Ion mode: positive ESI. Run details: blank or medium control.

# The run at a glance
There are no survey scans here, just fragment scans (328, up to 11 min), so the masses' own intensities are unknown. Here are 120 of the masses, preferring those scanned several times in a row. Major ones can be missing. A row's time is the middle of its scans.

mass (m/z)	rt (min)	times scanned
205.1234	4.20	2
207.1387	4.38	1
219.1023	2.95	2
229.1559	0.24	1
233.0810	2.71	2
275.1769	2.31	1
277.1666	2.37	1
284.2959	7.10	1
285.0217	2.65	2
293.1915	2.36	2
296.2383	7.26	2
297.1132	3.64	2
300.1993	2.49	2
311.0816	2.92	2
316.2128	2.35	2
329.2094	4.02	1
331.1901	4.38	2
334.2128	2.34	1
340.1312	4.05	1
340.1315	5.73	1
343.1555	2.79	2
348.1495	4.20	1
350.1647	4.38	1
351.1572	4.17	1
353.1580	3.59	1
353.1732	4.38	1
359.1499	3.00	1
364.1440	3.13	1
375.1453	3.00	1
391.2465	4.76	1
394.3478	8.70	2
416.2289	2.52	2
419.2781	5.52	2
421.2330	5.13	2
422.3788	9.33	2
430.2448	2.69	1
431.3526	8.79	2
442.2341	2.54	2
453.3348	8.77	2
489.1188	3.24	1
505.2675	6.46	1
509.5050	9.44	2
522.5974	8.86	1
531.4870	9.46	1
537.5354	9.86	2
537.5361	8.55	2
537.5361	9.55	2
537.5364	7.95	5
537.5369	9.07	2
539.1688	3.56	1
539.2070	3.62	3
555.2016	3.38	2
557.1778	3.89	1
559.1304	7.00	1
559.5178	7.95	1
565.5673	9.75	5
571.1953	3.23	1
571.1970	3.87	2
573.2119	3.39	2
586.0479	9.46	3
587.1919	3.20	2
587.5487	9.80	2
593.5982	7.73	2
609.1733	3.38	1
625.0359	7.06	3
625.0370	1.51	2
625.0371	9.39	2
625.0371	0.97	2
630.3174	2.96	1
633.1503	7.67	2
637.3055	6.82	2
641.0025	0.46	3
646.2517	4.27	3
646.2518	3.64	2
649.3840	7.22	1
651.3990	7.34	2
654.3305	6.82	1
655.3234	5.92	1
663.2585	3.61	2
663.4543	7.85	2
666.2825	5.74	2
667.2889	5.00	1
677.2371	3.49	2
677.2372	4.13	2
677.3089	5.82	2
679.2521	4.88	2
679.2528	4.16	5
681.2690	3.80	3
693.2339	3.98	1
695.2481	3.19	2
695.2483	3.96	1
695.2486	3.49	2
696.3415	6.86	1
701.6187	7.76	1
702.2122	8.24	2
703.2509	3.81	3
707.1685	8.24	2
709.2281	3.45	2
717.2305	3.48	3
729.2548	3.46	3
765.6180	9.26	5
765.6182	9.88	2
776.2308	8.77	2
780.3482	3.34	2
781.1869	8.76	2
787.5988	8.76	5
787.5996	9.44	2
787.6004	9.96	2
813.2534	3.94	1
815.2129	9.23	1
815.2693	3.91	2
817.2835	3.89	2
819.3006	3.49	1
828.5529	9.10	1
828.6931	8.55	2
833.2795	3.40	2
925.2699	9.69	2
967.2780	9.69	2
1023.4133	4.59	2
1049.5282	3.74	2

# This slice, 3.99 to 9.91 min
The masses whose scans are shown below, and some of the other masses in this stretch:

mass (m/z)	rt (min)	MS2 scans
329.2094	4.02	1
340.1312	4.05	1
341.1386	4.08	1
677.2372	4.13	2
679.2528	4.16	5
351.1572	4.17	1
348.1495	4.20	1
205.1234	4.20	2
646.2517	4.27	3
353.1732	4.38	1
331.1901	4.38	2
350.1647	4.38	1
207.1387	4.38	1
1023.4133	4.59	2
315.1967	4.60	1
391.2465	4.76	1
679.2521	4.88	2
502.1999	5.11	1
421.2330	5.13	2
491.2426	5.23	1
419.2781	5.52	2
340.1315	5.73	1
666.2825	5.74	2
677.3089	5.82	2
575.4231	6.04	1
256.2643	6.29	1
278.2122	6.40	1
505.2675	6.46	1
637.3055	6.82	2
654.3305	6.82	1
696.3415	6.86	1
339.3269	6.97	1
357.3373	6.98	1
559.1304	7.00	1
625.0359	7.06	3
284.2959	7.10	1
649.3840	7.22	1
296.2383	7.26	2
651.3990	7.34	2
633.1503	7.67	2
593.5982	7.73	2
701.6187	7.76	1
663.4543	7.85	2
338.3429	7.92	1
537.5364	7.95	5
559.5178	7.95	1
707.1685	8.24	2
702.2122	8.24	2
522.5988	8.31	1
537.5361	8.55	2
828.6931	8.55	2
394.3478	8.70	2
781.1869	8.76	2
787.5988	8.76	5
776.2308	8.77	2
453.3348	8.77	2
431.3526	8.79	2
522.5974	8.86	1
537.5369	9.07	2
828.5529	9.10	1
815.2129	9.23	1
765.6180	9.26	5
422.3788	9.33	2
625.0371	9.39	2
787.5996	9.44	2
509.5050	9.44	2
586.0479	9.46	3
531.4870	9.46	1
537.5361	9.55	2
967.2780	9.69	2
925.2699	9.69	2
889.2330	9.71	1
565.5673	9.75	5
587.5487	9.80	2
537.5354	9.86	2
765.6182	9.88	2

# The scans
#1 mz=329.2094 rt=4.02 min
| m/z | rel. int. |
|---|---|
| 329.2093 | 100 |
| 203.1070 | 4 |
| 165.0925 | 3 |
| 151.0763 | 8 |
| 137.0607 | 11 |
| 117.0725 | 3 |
Tentative composition C19H30NaO3+. (p = 0.69).
Annotated peaks:
- m/z 137.0607 C8H9O2+ (C11H21NaO lost)
- m/z 151.0763 C9H11O2+ (C10H19NaO lost)
- m/z 165.0925 C10H13O2+ (C9H17NaO lost)
- m/z 203.1070 C13H15O2+
- m/z 329.2093 C19H30NaO3+ precursor
Ranked candidates for C19H30O3 [M+Na]+:
- 8-Paradol, CCCCCCCCCC(=O)CCc1ccc(O)c(OC)c1, p=11%
- none of these, p=89%

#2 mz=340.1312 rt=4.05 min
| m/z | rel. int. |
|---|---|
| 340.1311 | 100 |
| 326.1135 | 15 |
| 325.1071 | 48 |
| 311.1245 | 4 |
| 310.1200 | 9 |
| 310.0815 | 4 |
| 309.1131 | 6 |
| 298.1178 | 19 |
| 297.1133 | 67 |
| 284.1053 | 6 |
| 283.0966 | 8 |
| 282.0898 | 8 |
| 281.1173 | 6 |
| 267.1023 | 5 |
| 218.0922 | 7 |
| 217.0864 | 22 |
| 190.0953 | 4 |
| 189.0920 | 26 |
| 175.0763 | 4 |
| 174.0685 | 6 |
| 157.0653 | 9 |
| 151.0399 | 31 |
Probably not a sample metabolite as such: calcium adduct ion, CaC14H24N2O5+. (p = 0.57)

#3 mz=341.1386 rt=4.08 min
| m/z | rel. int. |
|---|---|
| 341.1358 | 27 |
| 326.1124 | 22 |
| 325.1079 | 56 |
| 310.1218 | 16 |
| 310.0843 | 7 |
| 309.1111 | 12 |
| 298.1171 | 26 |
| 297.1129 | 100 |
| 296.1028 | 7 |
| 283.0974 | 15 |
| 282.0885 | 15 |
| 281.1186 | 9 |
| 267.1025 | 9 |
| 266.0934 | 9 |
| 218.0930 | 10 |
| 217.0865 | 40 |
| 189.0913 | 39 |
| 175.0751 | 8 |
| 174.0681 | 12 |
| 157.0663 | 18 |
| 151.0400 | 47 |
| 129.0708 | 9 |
C20H20O5, [M+H]+: alpha-guaiaconic acid or an isomer (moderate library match). Oc1ccc(-c2oc(-c3ccc(O)c(OC)c3)c(C)c2C)cc1OC. Compound class: Benzenoids > Phenols.
Annotated peaks:
- m/z 151.0400 C8H7O3+ (C12H14O2 lost)
- m/z 174.0681 C11H10O2+•
- m/z 189.0913 C12H13O2+ (C8H8O3 lost)
- m/z 267.1025 C17H15O3+ (C3H6O2 lost)
- m/z 297.1129 C18H17O4+ (C2H4O lost)
- m/z 310.1218 C19H18O4+•
- m/z 325.1079 C19H17O5+ (CH4 lost)

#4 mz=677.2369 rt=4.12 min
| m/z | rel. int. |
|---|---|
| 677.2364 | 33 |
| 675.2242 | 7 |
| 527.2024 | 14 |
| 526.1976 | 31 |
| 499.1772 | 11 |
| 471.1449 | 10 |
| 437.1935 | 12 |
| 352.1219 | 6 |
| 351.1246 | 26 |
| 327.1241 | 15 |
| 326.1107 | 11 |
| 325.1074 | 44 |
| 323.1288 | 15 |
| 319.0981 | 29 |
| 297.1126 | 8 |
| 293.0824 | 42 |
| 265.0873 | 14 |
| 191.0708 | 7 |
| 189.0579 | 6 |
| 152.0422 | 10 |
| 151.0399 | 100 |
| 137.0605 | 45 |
Ranked ion formulas (unconfirmed): C38H38NaO10+, score 0.15.

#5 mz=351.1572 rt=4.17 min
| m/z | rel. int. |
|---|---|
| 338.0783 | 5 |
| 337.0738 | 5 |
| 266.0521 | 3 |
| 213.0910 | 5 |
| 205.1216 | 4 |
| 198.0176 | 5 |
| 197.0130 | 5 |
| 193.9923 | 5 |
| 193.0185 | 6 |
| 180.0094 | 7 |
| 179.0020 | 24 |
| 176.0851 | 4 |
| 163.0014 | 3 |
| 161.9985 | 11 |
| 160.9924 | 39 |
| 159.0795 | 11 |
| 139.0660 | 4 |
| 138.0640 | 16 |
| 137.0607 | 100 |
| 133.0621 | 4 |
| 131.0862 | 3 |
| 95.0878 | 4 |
C20H24NaO4+; most likely C20H24O4 as [M+Na]+. No structure assigned. (p = 0.93).
Annotated peaks:
- m/z 133.0621 C7H10NaO+
- m/z 137.0607 C8H9O2+
- m/z 159.0795 C9H12NaO+ (C11H12O3 lost)
- m/z 205.1216 C11H18NaO2+ (C9H6O2 lost)
Ranked candidates for C20H24O4 [M+Na]+:
- Guaiacin, COc1cc(C2c3cc(O)c(OC)cc3CC(C)C2C)ccc1O, p=16%
- Dihydrodehydrodiisoeugenol, CCCc1cc(OC)c2c(c1)C(C)C(c1ccc(O)c(OC)c1)O2, p=5%
- none of these, p=79%

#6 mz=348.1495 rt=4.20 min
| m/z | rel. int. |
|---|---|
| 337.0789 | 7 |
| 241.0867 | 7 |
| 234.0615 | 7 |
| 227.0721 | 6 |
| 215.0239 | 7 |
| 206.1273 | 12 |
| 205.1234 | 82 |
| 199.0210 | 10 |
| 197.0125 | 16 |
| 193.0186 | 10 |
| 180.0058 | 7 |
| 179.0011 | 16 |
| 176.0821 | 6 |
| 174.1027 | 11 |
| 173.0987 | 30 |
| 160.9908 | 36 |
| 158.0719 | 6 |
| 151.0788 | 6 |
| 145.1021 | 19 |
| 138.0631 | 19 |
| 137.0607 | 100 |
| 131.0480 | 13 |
Fragments with one fitting formula: 158.0719 C9H8N3+, 145.1021 C11H13+, 137.0607 C8H9O2+.

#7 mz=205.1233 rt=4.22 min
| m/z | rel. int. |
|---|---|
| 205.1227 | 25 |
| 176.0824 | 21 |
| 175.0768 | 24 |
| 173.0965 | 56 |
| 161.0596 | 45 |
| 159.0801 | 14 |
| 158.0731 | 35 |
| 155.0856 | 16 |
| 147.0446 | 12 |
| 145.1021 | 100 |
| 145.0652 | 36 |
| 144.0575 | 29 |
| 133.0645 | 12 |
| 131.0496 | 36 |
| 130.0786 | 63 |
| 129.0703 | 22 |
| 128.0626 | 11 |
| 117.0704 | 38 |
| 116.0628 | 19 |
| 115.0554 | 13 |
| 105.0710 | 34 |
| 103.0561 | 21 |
The ion is C13H17O2+. (p = 0.98).
Annotated peaks:
- m/z 105.0710 C8H9+ (C5H8O2 lost)
- m/z 115.0554 C9H7+ (C4H10O2 lost)
- m/z 116.0628 C9H8+•
- m/z 117.0704 C9H9+ (C4H8O2 lost)
- m/z 128.0626 C10H8+•
- m/z 129.0703 C10H9+ (C3H8O2 lost)
- m/z 130.0786 C10H10+•
- m/z 131.0496 C9H7O+ (C4H10O lost)
- m/z 144.0575 C10H8O+•
- m/z 145.0652 C10H9O+ (C3H8O lost)
- m/z 145.1021 C11H13+ (C2H4O2 lost)
- m/z 147.0446 C9H7O2+ (C4H10 lost)
- m/z 155.0856 C12H11+
- m/z 158.0731 C11H10O+•
- m/z 161.0596 C10H9O2+ (C3H8 lost)
- m/z 173.0965 C12H13O+ (CH4O lost)
- m/z 175.0768 C11H11O2+ (C2H6 lost)
- m/z 205.1227 C13H17O2+ precursor

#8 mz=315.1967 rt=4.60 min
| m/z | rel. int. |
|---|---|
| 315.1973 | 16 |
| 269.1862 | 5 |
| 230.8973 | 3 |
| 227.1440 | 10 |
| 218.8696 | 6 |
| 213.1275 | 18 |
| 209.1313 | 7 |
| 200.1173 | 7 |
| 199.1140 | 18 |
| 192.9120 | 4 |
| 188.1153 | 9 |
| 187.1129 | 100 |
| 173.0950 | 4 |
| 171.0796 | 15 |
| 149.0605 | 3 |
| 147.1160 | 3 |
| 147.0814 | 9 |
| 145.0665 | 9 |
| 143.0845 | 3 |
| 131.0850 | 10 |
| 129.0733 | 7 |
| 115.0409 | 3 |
1,4a-dimethyl-9-oxo-7-propan-2-yl-3,4,10,10a-tetrahydro-2H-phenanthrene-1-carboxylic acid, C20H26O3, [M+H]+, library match (level 2). SMILES C1CCC2(C)c3ccc(C(C)C)cc3C(=O)CC2C1(C)C(=O)O. Class: Prenol lipids.
Annotated peaks:
- m/z 145.0665 C10H9O+ (C10H18O2 lost)
- m/z 147.0814 C10H11O+ (C10H16O2 lost)
- m/z 187.1129 C13H15O+ (C7H12O2 lost)
- m/z 227.1440 C16H19O+ (C4H8O2 lost)
- m/z 315.1973 C20H27O3+ precursor

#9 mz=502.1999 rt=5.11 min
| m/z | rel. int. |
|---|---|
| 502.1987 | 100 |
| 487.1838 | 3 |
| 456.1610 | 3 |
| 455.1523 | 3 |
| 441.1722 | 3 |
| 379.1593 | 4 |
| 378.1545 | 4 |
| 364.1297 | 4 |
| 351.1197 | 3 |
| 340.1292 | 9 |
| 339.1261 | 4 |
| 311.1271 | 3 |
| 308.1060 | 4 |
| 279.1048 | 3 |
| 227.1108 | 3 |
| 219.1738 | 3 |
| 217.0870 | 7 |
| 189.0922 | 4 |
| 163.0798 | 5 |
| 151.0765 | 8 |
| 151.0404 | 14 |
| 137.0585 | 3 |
Mass differences fit C2H6O to 456.1610. Fragments with one fitting formula: 151.0765 C9H11O2+.

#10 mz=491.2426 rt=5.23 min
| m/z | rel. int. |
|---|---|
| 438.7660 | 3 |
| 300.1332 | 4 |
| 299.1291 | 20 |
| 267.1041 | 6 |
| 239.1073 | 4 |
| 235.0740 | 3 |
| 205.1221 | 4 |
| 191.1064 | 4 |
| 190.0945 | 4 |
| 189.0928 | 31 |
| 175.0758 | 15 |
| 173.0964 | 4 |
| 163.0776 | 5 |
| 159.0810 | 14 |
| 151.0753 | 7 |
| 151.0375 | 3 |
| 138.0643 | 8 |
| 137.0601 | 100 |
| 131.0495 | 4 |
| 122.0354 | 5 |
Tentative composition C30H35O6+. (p = 0.81).
Annotated peaks:
- m/z 137.0601 C8H9O2+
- m/z 151.0753 C9H11O2+
- m/z 159.0810 C11H11O+
- m/z 175.0758 C11H11O2+
- m/z 189.0928 C12H13O2+
- m/z 267.1041 C17H15O3+
- m/z 299.1291 C18H19O4+ (C12H16O2 lost)

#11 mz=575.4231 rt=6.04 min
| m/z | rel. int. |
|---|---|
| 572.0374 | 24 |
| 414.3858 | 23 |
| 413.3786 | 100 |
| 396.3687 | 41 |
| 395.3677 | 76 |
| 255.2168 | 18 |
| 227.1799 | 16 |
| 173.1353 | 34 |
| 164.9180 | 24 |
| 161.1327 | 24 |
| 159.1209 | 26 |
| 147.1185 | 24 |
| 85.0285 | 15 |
Fragments with one fitting formula: 161.1327 C12H17+, 85.0285 C4H5O2+.

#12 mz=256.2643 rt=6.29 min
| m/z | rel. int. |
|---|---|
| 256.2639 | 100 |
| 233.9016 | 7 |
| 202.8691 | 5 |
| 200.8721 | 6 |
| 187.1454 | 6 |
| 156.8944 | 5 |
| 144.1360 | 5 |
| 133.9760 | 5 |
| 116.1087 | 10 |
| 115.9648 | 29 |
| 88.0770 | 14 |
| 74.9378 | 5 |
Tentative composition C16H34NO+.

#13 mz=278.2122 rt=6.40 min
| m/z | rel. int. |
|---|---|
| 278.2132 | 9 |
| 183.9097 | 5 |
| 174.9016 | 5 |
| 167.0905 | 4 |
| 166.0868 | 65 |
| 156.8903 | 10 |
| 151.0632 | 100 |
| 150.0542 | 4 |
C17H27NO2, seen as [M+H]+; assigned to 2-Ethylhexyl 4-(dimethylamino)benzoate, CCCCC(CC)COC(=O)c1ccc(N(C)C)cc1. (p = 0.90). Class: Benzene and substituted derivatives.
Annotated peaks:
- m/z 151.0632 C8H9NO2+•
- m/z 166.0868 C9H12NO2+ from *OC(=O)c1ccc(N(C)C)cc1
- m/z 278.2132 C17H28NO2+ precursor
Ranked candidates for C17H27NO2 [M+H]+:
- 2-Ethylhexyl 4-(dimethylamino)benzoate, CCCCC(CC)COC(=O)c1ccc(N(C)C)cc1, p=90%
- none of these, p=10%

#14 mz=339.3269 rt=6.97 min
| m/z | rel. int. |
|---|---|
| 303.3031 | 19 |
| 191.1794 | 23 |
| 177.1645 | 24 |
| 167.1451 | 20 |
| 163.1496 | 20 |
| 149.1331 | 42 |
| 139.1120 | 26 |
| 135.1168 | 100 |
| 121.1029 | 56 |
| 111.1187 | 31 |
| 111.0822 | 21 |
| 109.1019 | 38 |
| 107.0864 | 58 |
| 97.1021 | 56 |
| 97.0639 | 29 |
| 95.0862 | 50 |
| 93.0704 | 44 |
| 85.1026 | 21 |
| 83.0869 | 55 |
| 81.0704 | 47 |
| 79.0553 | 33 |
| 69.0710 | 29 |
C22H43O2+; most likely C22H42O2 as [M+H]+. No structure assigned. (p = 0.74).
Annotated peaks:
- m/z 69.0710 C5H9+
- m/z 79.0553 C6H7+
- m/z 81.0704 C6H9+
- m/z 83.0869 C6H11+
- m/z 85.1026 C6H13+
- m/z 93.0704 C7H9+
- m/z 95.0862 C7H11+
- m/z 97.1021 C7H13+
- m/z 107.0864 C8H11+
- m/z 109.1019 C8H13+
- m/z 135.1168 C10H15+
- m/z 139.1120 C9H15O+
- m/z 149.1331 C11H17+
- m/z 163.1496 C12H19+
- m/z 177.1645 C13H21+

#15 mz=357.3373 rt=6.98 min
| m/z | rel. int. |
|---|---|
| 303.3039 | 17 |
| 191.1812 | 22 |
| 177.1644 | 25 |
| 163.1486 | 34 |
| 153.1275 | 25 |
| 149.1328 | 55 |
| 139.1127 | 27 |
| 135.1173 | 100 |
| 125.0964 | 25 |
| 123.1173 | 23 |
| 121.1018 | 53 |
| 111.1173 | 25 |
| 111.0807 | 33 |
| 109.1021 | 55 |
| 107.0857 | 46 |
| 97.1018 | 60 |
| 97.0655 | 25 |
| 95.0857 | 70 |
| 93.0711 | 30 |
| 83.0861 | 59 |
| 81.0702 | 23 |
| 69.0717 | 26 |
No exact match. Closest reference: Methyl 12-hydroxyoctadecanoate, CCCCCCC(O)CCCCCCCCCCC(=O)OC ([M+H]+ 315.2894), shifted by +42.0470 (+C3H6). Likely C22H44O3, observed as [M+H]+. Suggests C3H6 more (longer chain). The formula is firmer than the structure.
Annotated peaks:
- m/z 81.0702 C6H9+
- m/z 83.0861 C6H11+
- m/z 93.0711 C7H9+
- m/z 95.0857 C7H11+
- m/z 97.0655 C6H9O+
- m/z 97.1018 C7H13+
- m/z 107.0857 C8H11+
- m/z 109.1021 C8H13+
- m/z 111.0807 C7H11O+
- m/z 111.1173 C8H15+
- m/z 121.1018 C9H13+
- m/z 123.1173 C9H15+
- m/z 125.0964 C8H13O+
- m/z 135.1173 C10H15+
- m/z 139.1127 C9H15O+
- m/z 149.1328 C11H17+
- m/z 153.1275 C10H17O+
- m/z 163.1486 C12H19+
- m/z 177.1644 C13H21+
- m/z 191.1812 C14H23+

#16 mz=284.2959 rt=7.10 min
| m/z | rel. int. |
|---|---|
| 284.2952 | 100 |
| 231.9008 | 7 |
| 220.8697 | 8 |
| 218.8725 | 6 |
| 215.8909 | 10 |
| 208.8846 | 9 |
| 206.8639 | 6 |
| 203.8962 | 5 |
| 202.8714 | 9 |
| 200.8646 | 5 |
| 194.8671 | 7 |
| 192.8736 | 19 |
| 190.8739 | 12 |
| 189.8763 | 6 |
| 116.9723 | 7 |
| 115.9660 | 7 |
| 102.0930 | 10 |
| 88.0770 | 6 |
Tentative composition C18H38NO+. A better scan would help confirm this.

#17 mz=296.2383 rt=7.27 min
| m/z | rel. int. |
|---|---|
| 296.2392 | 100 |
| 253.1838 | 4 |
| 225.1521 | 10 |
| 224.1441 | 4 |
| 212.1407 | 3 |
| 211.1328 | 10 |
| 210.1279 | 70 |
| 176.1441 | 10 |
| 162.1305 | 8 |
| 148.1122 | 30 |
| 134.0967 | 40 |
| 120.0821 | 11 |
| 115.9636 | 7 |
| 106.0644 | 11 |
C21H30N+; most likely C21H29N as [M+H]+. No structure assigned. (p = 0.93).
Annotated peaks:
- m/z 120.0821 C8H10N+ (C13H20 lost)
- m/z 134.0967 C9H12N+ (C12H18 lost)
- m/z 148.1122 C10H14N+ (C11H16 lost)
- m/z 176.1441 C12H18N+ (C9H12 lost)
- m/z 210.1279 C15H16N+ (C6H14 lost)
- m/z 224.1441 C16H18N+ (C5H12 lost)
- m/z 225.1521 C16H19N+•
- m/z 296.2392 C21H30N+ precursor

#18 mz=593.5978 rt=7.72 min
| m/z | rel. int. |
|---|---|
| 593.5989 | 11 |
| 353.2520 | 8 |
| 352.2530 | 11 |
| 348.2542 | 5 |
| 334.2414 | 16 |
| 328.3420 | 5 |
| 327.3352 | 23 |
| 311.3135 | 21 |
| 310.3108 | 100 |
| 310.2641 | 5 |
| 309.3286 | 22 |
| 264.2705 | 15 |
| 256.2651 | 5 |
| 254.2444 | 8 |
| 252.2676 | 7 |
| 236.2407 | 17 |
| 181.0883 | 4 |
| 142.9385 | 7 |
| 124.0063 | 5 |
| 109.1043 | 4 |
[M+H]+ of C38H76N2O2; a weak lead is CCCCCCCCCCCCCCCCCC(=O)NCCNC(=O)CCCCCCCCCCCCCCCCC or something close to it. A better scan would help confirm this. (p = 0.69).
Annotated peaks:
- m/z 256.2651 C16H34NO+
- m/z 264.2705 C18H34N+
- m/z 309.3286 C20H41N2+
- m/z 310.3108 C20H40NO+
- m/z 593.5989 C38H77N2O2+ precursor

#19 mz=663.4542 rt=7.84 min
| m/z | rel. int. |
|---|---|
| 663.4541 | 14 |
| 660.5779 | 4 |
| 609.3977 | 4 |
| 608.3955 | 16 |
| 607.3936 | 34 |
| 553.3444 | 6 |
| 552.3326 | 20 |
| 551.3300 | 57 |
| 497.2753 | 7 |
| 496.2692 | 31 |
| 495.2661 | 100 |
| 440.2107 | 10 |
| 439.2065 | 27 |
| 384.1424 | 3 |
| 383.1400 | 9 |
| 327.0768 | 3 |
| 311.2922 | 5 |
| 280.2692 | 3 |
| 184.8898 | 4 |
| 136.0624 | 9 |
[M+H]+ of Tris(2,4-di-tert-butylphenyl)phosphate (C42H63O4P); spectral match. CC(C)(C)c1ccc(OP(=O)(Oc2ccc(C(C)(C)C)cc2C(C)(C)C)Oc2ccc(C(C)(C)C)cc2C(C)(C)C)c(C(C)(C)C)c1. Belongs to Organic acids and derivatives / Organic phosphoric acids and derivatives.
Annotated peaks:
- m/z 439.2065 C26H32O4P+
- m/z 551.3300 C34H48O4P+ (C8H16 lost)
- m/z 607.3936 C38H56O4P+ (C4H8 lost)
- m/z 663.4541 C42H64O4P+ precursor

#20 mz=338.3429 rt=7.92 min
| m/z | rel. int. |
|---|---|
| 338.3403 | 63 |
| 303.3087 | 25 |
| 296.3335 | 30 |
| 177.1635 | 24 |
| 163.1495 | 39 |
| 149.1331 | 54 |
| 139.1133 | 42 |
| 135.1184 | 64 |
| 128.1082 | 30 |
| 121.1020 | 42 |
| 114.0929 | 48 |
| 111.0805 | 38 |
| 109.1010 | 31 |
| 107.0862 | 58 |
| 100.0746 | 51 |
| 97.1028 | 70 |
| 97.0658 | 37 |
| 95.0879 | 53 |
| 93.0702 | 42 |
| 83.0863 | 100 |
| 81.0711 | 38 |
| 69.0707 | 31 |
Mass differences fit C2H2O to 296.3335. Fragments with one fitting formula: 128.1082 C7H14NO+, 121.1020 C9H13+, 107.0862 C8H11+, 97.0658 C6H9O+, 93.0702 C7H9+, 83.0863 C6H11+, 69.0707 C5H9+.

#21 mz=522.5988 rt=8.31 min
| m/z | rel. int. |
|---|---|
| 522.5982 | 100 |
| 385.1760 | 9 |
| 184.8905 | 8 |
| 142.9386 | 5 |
Tentative composition C36H76N+.

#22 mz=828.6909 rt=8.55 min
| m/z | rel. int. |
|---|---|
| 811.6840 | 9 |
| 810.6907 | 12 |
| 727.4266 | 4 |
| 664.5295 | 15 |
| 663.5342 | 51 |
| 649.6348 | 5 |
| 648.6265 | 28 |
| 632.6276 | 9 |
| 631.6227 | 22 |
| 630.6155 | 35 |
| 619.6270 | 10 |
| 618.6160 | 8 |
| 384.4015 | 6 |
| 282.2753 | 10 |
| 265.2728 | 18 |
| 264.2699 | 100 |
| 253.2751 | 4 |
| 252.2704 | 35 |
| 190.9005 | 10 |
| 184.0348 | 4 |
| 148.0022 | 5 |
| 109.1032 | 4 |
C48H94NO9+; most likely C48H93NO9 as [M+H]+. No structure assigned. (p = 0.96).
Annotated peaks:
- m/z 252.2704 C17H34N+
- m/z 264.2699 C18H34N+
- m/z 630.6155 C46H78+•
- m/z 631.6227 C46H79+
- m/z 648.6265 C46H80O+•
Ranked candidates for C48H93NO9 [M+H]+:
- CCCCCCCCCCCCCC=CC(O)C(COC1OC(CO)C(O)C(O)C1O)NC(=O)OCCCCCCCCCCCCCCCCCCCCCCC, p=7%
- none of these, p=93%

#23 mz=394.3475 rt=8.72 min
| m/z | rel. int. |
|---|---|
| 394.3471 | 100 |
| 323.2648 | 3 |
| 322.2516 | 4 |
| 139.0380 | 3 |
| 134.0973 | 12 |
[M+H]+ of C28H43N, probably DODPA, CC(C)(C)CC(C)(C)c1ccc(Nc2ccc(C(C)(C)CC(C)(C)C)cc2)cc1. (p = 0.80). Class: Benzene and substituted derivatives.
Annotated peaks:
- m/z 134.0973 C9H12N+
- m/z 394.3471 C28H44N+ precursor
Ranked candidates for C28H43N [M+H]+:
- DODPA, CC(C)(C)CC(C)(C)c1ccc(Nc2ccc(C(C)(C)CC(C)(C)C)cc2)cc1, p=80%
- CCC(C)CC(C)(C)c1ccc(Nc2ccc(C(C)(C)CC(C)(C)C)cc2)cc1, p=7%
- none of these, p=13%

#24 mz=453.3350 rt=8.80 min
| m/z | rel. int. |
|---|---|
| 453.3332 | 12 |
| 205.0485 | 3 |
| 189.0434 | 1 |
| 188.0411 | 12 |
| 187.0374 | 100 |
Tentative composition C28H46NaO3+. (p = 0.58).
Annotated peaks:
- m/z 187.0374 C9H8NaO3+
- m/z 453.3332 C28H46NaO3+ precursor
Ranked candidates for C28H46O3 [M+Na]+:
- Cc1c(O)cc2c(c1C=O)OC(C)(CCCC(C)CCCC(C)CCCC(C)C)CC2, p=11%
- Cc1cc(O)c(C=O)c2c1OC(C)(CCCC(C)CCCC(C)CCCC(C)C)CC2, p=10%
- CC(=O)c1c(O)ccc2c1OC(C)(CCCC(C)CCCC(C)CCCC(C)C)CC2, p=6%
- CC(=O)c1cc2c(cc1O)OC(C)(CCCC(C)CCCC(C)CCCC(C)C)CC2, p=4%
- none of these, p=69%

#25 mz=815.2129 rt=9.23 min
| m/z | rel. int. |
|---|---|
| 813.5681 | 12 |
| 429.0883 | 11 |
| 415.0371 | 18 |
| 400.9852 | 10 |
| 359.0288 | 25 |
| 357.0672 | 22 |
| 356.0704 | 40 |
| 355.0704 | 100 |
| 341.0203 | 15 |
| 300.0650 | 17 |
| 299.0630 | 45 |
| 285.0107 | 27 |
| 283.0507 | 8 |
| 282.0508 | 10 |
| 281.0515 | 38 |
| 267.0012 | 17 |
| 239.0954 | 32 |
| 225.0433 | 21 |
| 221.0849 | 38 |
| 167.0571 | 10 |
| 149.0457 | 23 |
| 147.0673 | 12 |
Fragments with one fitting formula: 167.0571 C6H7N4O2+, 147.0673 C7H7N4+.

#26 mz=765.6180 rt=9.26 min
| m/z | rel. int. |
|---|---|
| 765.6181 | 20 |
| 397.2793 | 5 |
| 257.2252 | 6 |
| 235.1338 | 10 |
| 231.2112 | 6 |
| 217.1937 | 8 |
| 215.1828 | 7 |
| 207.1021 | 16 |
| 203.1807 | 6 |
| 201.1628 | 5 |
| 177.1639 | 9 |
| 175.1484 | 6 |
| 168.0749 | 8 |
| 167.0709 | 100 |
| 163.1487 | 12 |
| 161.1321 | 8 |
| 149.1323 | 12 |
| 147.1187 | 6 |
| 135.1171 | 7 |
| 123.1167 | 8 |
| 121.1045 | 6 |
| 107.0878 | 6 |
Fragments with one fitting formula: 163.1487 C12H19+, 135.1171 C10H15+.

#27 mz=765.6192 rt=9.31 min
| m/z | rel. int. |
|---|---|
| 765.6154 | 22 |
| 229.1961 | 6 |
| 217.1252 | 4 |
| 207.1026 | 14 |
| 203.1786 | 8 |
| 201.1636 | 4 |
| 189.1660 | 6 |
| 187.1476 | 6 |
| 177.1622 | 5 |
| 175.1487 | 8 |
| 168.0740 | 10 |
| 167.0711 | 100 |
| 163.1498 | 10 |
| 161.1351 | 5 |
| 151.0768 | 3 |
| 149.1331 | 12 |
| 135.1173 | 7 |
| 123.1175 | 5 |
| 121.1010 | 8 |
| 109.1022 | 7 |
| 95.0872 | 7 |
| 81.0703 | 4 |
Fragments with one fitting formula: 149.1331 C11H17+, 135.1173 C10H15+, 123.1175 C9H15+, 109.1022 C8H13+.

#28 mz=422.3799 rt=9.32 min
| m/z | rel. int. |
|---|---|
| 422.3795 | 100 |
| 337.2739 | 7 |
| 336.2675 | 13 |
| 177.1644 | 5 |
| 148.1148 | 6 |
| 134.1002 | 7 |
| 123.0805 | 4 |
Tentative composition C30H48N+. A better scan would help confirm this.

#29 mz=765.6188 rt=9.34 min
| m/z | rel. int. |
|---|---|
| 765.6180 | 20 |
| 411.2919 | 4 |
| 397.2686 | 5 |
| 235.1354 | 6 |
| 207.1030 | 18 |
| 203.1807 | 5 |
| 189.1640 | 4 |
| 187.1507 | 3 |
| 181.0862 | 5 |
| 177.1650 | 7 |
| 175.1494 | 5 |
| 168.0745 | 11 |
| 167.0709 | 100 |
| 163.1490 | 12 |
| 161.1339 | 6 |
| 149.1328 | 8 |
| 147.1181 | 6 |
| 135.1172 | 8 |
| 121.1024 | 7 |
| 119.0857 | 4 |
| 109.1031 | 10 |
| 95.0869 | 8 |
Fragments with one fitting formula: 163.1490 C12H19+, 161.1339 C12H17+, 149.1328 C11H17+, 147.1181 C11H15+, 135.1172 C10H15+, 121.1024 C9H13+.

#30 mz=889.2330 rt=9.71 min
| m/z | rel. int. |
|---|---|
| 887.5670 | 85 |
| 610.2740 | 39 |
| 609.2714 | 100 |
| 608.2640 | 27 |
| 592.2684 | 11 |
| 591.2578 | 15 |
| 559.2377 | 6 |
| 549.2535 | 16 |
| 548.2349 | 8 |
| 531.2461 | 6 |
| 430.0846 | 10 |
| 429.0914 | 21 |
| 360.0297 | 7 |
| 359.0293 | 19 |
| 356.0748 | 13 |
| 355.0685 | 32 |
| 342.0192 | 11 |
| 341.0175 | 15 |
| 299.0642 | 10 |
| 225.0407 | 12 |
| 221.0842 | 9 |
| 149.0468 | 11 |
Reads as siloxane background ion. A better scan would help confirm this. (p = 0.93)

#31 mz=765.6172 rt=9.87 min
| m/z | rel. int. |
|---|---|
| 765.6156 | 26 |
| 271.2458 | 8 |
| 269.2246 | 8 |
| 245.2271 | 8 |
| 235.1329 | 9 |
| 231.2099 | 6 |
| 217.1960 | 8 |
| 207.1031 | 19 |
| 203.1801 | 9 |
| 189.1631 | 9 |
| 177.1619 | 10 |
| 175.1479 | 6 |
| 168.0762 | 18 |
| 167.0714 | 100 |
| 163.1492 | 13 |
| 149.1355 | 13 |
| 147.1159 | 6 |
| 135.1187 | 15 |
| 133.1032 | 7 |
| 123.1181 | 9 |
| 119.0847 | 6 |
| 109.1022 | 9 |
Fragments with one fitting formula: 163.1492 C12H19+, 123.1181 C9H15+, 109.1022 C8H13+.

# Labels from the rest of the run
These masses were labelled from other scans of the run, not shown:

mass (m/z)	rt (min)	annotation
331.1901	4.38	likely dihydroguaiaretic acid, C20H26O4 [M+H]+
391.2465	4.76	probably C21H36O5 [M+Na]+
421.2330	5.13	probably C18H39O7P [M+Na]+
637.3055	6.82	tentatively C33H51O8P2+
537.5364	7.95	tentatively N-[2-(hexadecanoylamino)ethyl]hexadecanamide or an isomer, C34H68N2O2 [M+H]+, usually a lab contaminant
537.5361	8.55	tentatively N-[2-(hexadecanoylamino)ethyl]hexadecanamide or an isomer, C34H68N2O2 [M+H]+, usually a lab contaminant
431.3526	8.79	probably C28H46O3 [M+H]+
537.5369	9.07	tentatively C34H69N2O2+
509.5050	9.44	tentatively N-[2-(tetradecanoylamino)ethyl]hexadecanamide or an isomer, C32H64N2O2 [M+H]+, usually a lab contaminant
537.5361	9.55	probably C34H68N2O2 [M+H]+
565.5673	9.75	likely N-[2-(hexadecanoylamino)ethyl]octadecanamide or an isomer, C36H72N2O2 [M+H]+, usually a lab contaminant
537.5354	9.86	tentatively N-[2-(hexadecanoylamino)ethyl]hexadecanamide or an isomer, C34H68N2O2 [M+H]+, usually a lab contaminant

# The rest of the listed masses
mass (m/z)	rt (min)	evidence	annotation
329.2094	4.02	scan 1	tentatively C19H30NaO3+
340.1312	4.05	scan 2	probably a calcium adduct ion
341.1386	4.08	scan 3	tentatively alpha-guaiaconic acid or an isomer, C20H20O5 [M+H]+
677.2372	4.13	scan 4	unknown
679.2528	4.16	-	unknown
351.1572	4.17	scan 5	probably C20H24O4 [M+Na]+
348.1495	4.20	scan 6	unknown
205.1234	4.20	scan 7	C13H17O2+
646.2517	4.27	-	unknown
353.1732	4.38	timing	probably [M+Na]+ of the molecule that gives 331.1901 (likely dihydroguaiaretic acid)
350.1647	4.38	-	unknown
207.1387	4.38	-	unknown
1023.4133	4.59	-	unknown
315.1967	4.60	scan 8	putatively 1,4a-dimethyl-9-oxo-7-propan-2-yl-3,4,10,10a-tetrahydro-2H-phenanthrene-1-carboxylic acid, C20H26O3 [M+H]+
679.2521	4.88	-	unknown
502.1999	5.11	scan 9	unknown
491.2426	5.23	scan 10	tentatively C30H35O6+
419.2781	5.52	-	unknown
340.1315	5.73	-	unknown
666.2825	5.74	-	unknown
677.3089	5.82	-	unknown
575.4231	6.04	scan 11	unknown
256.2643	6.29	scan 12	tentatively C16H34NO+
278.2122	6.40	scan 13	2-Ethylhexyl 4-(dimethylamino)benzoate, C17H27NO2 [M+H]+
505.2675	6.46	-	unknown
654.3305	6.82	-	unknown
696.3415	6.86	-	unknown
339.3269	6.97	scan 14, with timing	probably [M+H-H2O]+ of the molecule that gives 357.3373 (C22H44O3)
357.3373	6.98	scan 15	probably C22H44O3 [M+H]+
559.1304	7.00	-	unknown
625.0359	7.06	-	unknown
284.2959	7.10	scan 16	tentatively C18H38NO+
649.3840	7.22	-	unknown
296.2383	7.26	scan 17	probably C21H29N [M+H]+
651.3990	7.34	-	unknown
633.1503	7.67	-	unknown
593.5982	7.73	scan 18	tentatively CCCCCCCCCCCCCCCCCC(=O)NCCNC(=O)CCCCCCCCCCCCCCCCC or an isomer, C38H76N2O2 [M+H]+, usually a lab contaminant
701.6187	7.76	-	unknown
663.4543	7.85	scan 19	putatively Tris(2,4-di-tert-butylphenyl)phosphate, C42H63O4P [M+H]+, usually a lab contaminant
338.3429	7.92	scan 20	unknown
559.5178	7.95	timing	probably [M+Na]+ of the molecule that gives 537.5364 (tentatively N-[2-(hexadecanoylamino)ethyl]hexadecanamide or an isomer), usually a lab contaminant
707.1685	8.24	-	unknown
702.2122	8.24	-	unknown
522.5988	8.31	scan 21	tentatively C36H76N+
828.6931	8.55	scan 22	probably C48H93NO9 [M+H]+
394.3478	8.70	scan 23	likely DODPA, C28H43N [M+H]+, usually a lab contaminant
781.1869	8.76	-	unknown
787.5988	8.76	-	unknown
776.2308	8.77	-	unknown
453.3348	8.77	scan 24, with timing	probably [M+Na]+ of the molecule that gives 431.3526 (C28H46O3)
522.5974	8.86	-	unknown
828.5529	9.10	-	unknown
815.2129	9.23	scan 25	unknown
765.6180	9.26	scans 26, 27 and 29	unknown
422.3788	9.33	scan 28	tentatively C30H48N+
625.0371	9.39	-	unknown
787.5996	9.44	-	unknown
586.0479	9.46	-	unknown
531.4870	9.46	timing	probably [M+Na]+ of the molecule that gives 509.5050 (C32H64N2O2), usually a lab contaminant
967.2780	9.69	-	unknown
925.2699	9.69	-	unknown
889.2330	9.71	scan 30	probably a siloxane background ion
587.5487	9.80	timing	probably [M+Na]+ of the molecule that gives 565.5673 (likely N-[2-(hexadecanoylamino)ethyl]octadecanamide or an isomer), usually a lab contaminant
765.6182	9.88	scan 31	unknown

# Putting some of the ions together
- At 4.38 min, 2 masses probably come from one molecule, likely dihydroguaiaretic acid (C20H26O4): 331.1901 [M+H]+ and 353.1732 [M+Na]+.
- At 6.98 min, 2 masses probably come from one molecule, C22H44O3: 357.3373 [M+H]+ and 339.3269 [M+H-H2O]+.
- At 7.95 min, 2 masses probably come from one molecule, tentatively N-[2-(hexadecanoylamino)ethyl]hexadecanamide or an isomer (C34H68N2O2), usually a lab contaminant: 537.5364 [M+H]+ and 559.5178 [M+Na]+.
- At 8.79 min, 2 masses probably come from one molecule, C28H46O3: 431.3526 [M+H]+ and 453.3348 [M+Na]+.
- At 9.44 min, 2 masses probably come from one molecule, tentatively N-[2-(tetradecanoylamino)ethyl]hexadecanamide or an isomer (C32H64N2O2), usually a lab contaminant: 509.5050 [M+H]+ and 531.4870 [M+Na]+.
- At 9.75 min, 2 masses probably come from one molecule, likely N-[2-(hexadecanoylamino)ethyl]octadecanamide or an isomer (C36H72N2O2), usually a lab contaminant: 565.5673 [M+H]+ and 587.5487 [M+Na]+.